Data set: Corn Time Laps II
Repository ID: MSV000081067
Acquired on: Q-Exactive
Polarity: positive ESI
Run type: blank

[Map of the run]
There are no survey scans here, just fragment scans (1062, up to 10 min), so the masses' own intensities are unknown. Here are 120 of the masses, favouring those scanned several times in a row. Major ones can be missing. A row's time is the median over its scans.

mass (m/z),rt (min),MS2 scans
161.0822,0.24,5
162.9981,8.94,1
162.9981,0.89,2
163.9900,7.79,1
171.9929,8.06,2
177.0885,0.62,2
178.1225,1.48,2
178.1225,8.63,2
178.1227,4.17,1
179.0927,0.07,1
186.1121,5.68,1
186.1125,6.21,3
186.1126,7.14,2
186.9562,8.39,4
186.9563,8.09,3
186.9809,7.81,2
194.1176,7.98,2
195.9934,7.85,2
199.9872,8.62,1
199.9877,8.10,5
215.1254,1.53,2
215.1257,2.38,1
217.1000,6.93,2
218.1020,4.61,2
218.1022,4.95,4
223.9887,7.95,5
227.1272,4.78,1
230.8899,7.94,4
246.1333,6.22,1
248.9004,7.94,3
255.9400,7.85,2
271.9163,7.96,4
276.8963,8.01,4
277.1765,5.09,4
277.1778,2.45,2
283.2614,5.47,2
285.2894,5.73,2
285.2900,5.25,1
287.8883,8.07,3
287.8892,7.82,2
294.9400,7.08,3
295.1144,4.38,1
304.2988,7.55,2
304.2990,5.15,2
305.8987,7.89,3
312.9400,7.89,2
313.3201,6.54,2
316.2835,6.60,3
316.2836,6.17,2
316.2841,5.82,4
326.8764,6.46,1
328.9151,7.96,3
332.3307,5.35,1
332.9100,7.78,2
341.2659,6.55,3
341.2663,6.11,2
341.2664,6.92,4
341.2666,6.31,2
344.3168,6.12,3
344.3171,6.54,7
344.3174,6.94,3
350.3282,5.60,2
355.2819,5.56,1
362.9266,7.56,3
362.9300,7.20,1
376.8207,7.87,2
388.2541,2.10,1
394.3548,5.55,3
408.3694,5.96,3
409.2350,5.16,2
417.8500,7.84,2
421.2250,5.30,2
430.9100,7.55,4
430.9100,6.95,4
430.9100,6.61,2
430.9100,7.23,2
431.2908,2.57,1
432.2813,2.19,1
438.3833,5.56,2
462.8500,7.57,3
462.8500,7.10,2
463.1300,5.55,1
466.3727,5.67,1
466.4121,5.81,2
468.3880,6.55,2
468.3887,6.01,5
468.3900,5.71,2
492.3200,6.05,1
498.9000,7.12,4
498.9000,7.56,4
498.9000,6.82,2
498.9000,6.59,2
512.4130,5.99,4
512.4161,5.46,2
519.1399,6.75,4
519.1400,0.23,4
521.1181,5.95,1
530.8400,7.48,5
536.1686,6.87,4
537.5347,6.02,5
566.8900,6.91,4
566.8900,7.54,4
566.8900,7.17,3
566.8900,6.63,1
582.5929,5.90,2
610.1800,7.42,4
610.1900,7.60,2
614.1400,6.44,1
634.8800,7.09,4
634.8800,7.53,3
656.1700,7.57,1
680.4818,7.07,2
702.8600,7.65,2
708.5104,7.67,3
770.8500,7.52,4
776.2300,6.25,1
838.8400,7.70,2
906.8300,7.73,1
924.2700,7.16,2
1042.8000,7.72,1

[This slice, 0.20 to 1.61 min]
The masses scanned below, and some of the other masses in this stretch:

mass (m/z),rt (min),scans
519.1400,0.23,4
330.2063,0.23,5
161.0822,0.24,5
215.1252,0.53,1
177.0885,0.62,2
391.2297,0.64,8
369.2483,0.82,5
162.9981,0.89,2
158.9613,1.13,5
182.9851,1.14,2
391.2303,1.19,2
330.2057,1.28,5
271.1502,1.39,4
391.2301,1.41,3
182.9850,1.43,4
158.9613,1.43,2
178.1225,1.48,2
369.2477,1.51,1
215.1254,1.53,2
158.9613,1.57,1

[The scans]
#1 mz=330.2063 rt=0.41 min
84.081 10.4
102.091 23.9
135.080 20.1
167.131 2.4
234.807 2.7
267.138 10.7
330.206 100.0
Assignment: [M+H]+ of C20H27NO3; a weak lead is CN(C)CC(O)COc1ccc(C(C)(C)c2ccc(O)cc2)cc1 or something close to it. Confidence 0.51. Class: Benzene and substituted derivatives.
Ranked candidates for C20H27NO3 [M+H]+: CN(C)CC(O)COc1ccc(C(C)(C)c2ccc(O)cc2)cc1: 0.22; CCNCC(O)COc1ccc(C(C)(C)c2ccc(O)cc2)cc1 (in silico): 0.07; none of these: 0.71

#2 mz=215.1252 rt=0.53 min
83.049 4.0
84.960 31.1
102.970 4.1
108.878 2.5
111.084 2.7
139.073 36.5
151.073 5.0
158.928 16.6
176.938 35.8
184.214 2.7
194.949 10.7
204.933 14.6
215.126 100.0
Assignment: Likely inorganic or metal-containing ion. Confidence 0.80.

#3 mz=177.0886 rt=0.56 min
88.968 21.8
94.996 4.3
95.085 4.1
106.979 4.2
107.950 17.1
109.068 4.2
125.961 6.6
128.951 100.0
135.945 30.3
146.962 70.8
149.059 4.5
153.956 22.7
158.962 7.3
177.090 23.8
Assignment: Likely inorganic or metal-containing ion. Confidence 0.80.

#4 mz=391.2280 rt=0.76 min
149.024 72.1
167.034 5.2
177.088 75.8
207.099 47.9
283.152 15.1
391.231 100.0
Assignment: [M+H]+ of C15H30N6O6, probably Hexa(methoxymethyl)melamine, COCN(COC)c1nc(N(COC)COC)nc(N(COC)COC)n1. Confidence 0.79. Class: Organonitrogen compounds.
Ranked candidates for C15H30N6O6 [M+H]+: Hexa(methoxymethyl)melamine, COCN(COC)c1nc(N(COC)COC)nc(N(COC)COC)n1: 0.79; none of these: 0.21

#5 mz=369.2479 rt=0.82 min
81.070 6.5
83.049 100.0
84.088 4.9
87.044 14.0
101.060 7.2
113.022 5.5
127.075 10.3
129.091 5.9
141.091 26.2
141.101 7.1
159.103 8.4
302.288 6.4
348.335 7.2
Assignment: C17H37O8+; most likely C17H36O8 as [M+H]+. No structure assigned. Confidence 0.82.

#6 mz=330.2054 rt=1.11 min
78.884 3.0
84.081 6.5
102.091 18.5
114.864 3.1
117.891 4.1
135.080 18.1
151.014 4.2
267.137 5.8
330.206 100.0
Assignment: [M+H]+ of C20H27NO3; a weak lead is CN(C)CC(O)COc1ccc(C(C)(C)c2ccc(O)cc2)cc1 or something close to it. Confidence 0.51. Class: Benzene and substituted derivatives.
Ranked candidates for C20H27NO3 [M+H]+: CN(C)CC(O)COc1ccc(C(C)(C)c2ccc(O)cc2)cc1: 0.21; CCNCC(O)COc1ccc(C(C)(C)c2ccc(O)cc2)cc1 (in silico): 0.07; none of these: 0.72

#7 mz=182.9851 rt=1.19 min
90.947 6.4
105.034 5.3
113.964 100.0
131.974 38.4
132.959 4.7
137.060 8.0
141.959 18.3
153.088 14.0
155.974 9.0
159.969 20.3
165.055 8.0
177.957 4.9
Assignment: Likely inorganic or metal-containing ion. Confidence 0.80.

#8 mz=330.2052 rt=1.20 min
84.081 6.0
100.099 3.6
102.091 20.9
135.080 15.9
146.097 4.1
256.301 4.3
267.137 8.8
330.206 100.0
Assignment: [M+H]+ of C20H27NO3; a weak lead is CN(C)CC(O)COc1ccc(C(C)(C)c2ccc(O)cc2)cc1 or something close to it. Confidence 0.51.
Ranked candidates for C20H27NO3 [M+H]+: CN(C)CC(O)COc1ccc(C(C)(C)c2ccc(O)cc2)cc1: 0.22; CCNCC(O)COc1ccc(C(C)(C)c2ccc(O)cc2)cc1 (in silico): 0.07; none of these: 0.71

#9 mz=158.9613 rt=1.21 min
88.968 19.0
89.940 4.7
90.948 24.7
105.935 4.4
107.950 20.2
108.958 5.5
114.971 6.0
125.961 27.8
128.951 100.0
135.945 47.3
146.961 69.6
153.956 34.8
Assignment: Likely salt cluster ion. Confidence 0.80.

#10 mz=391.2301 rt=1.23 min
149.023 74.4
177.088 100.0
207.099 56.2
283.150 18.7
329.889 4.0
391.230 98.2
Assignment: [M+H]+ of C15H30N6O6, probably Hexa(methoxymethyl)melamine, COCN(COC)c1nc(N(COC)COC)nc(N(COC)COC)n1. Confidence 0.79.
Ranked candidates for C15H30N6O6 [M+H]+: Hexa(methoxymethyl)melamine, COCN(COC)c1nc(N(COC)COC)nc(N(COC)COC)n1: 0.79; none of these: 0.21

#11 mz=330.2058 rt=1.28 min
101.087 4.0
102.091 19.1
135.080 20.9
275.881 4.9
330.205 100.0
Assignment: C20H28NO3+; most likely C20H27NO3 as [M+H]+. No structure assigned. Confidence 0.88.
Ranked candidates for C20H27NO3 [M+H]+: COc1cccc(CCc2ccccc2OCC(O)CN(C)C)c1: 0.37; CN(C)CC(O)COc1ccc(C(C)(C)c2ccc(O)cc2)cc1: 0.13; COc1cccc(CCc2ccccc2OC(C(C)O)N(C)C)c1: 0.08; none of these: 0.42

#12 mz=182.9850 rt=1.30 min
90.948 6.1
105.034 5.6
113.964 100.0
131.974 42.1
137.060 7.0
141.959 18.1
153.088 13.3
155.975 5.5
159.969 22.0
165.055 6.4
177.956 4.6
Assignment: Likely inorganic or metal-containing ion. Confidence 0.80.

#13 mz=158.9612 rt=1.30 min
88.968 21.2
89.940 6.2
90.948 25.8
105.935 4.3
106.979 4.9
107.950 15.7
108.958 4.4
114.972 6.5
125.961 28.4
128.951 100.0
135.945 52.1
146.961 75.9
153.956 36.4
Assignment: Likely inorganic or metal-containing ion. Confidence 0.80.

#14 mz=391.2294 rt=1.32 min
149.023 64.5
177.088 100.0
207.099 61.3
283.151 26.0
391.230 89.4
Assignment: [M+H]+ of C15H30N6O6, probably Hexa(methoxymethyl)melamine, COCN(COC)c1nc(N(COC)COC)nc(N(COC)COC)n1. Confidence 0.79. Class: Organonitrogen compounds.
Ranked candidates for C15H30N6O6 [M+H]+: Hexa(methoxymethyl)melamine, COCN(COC)c1nc(N(COC)COC)nc(N(COC)COC)n1: 0.79; none of these: 0.21

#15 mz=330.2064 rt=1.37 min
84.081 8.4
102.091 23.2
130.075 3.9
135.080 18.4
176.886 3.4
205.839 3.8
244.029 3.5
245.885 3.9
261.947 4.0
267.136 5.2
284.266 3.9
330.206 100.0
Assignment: C20H28NO3+; most likely C20H27NO3 as [M+H]+. No structure assigned. This scan alone may not settle the call. Confidence 0.81.
Ranked candidates for C20H27NO3 [M+H]+: COc1cccc(CCc2ccccc2OCC(O)CN(C)C)c1: 0.30; CN(C)CC(O)COc1ccc(C(C)(C)c2ccc(O)cc2)cc1: 0.10; COc1cccc(CCc2ccccc2OC(C(C)O)N(C)C)c1: 0.06; none of these: 0.54

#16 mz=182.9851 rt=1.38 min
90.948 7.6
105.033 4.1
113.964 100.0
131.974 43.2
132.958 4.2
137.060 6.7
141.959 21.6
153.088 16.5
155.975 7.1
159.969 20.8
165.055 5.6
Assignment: Likely inorganic or metal-containing ion. Confidence 0.80.

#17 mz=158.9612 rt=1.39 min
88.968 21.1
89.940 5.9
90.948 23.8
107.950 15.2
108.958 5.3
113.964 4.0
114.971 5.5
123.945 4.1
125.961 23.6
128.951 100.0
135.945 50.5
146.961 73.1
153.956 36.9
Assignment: Likely inorganic or metal-containing ion. Confidence 0.80.

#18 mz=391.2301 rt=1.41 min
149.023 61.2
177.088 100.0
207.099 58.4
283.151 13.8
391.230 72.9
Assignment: [M+H]+ of C15H30N6O6, probably Hexa(methoxymethyl)melamine, COCN(COC)c1nc(N(COC)COC)nc(N(COC)COC)n1. Confidence 0.79. Class: Organonitrogen compounds.
Ranked candidates for C15H30N6O6 [M+H]+: Hexa(methoxymethyl)melamine, COCN(COC)c1nc(N(COC)COC)nc(N(COC)COC)n1: 0.79; none of these: 0.21

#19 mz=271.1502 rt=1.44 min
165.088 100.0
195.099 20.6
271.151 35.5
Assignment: Candidate ion formulas, none certain: C9H23N2O7+ 0.41.

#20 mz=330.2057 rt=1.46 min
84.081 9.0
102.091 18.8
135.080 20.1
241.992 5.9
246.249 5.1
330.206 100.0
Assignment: [M+H]+ of C20H27NO3; a weak lead is CN(C)CC(O)COc1ccc(C(C)(C)c2ccc(O)cc2)cc1 or something close to it. Confidence 0.51. Class: Benzene and substituted derivatives.
Ranked candidates for C20H27NO3 [M+H]+: CN(C)CC(O)COc1ccc(C(C)(C)c2ccc(O)cc2)cc1: 0.21; CCNCC(O)COc1ccc(C(C)(C)c2ccc(O)cc2)cc1 (in silico): 0.07; none of these: 0.72

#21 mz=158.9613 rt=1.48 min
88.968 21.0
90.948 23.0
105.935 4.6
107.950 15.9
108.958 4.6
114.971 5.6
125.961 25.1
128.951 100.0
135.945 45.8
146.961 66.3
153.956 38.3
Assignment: Likely salt cluster ion. Confidence 0.80.

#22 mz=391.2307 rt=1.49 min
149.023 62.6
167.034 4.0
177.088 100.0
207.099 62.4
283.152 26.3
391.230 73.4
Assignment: [M+H]+ of C15H30N6O6, probably Hexa(methoxymethyl)melamine, COCN(COC)c1nc(N(COC)COC)nc(N(COC)COC)n1. Confidence 0.79. Class: Organonitrogen compounds.
Ranked candidates for C15H30N6O6 [M+H]+: Hexa(methoxymethyl)melamine, COCN(COC)c1nc(N(COC)COC)nc(N(COC)COC)n1: 0.79; none of these: 0.21

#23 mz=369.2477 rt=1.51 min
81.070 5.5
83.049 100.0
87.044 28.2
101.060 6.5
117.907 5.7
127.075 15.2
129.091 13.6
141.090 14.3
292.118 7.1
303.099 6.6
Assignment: C17H37O8+; most likely C17H36O8 as [M+H]+. No structure assigned. Confidence 0.82.

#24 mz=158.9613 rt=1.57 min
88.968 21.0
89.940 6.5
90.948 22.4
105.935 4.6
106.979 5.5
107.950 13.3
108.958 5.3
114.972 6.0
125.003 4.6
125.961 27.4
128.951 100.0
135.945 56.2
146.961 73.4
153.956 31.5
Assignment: Likely salt cluster ion. Confidence 0.80.

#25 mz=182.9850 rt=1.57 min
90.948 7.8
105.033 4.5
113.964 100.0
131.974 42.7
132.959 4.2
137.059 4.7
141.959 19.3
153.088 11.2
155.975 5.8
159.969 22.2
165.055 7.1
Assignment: Likely inorganic or metal-containing ion. Confidence 0.80.

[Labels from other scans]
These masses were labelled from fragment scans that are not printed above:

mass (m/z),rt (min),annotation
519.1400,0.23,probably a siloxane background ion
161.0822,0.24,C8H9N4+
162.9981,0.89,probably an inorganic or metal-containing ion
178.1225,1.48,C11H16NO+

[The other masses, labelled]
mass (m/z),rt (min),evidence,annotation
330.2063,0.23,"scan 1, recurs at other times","tentatively CN(C)CC(O)COc1ccc(C(C)(C)c2ccc(O)cc2)cc1 or an isomer, C20H27NO3 [M+H]+, usually a lab contaminant (perhaps background, or a peak's tail)"
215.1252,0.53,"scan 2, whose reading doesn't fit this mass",unknown
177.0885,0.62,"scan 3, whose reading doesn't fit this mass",unknown
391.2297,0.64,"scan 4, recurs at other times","likely Hexa(methoxymethyl)melamine, C15H30N6O6 [M+H]+, usually a lab contaminant (perhaps background, or a peak's tail)"
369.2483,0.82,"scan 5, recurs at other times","probably C17H36O8 [M+H]+ (perhaps background, or a peak's tail)"
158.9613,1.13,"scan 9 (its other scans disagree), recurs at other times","probably a salt cluster ion (perhaps background, or a peak's tail)"
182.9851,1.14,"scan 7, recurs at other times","probably an inorganic or metal-containing ion (perhaps background, or a peak's tail)"
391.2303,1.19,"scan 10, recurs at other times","likely Hexa(methoxymethyl)melamine, C15H30N6O6 [M+H]+, usually a lab contaminant (perhaps background, or a peak's tail)"
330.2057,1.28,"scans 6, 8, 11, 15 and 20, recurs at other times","tentatively CN(C)CC(O)COc1ccc(C(C)(C)c2ccc(O)cc2)cc1 or an isomer, C20H27NO3 [M+H]+, usually a lab contaminant (perhaps background, or a peak's tail)"
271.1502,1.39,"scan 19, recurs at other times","unknown (perhaps background, or a peak's tail)"
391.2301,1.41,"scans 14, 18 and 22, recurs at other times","likely Hexa(methoxymethyl)melamine, C15H30N6O6 [M+H]+, usually a lab contaminant (perhaps background, or a peak's tail)"
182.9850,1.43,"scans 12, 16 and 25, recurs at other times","probably an inorganic or metal-containing ion (perhaps background, or a peak's tail)"
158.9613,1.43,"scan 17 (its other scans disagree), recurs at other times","probably an inorganic or metal-containing ion (perhaps background, or a peak's tail)"
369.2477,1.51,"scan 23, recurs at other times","probably C17H36O8 [M+H]+ (perhaps background, or a peak's tail)"
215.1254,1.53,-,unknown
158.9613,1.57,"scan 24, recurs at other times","probably a salt cluster ion (perhaps background, or a peak's tail)"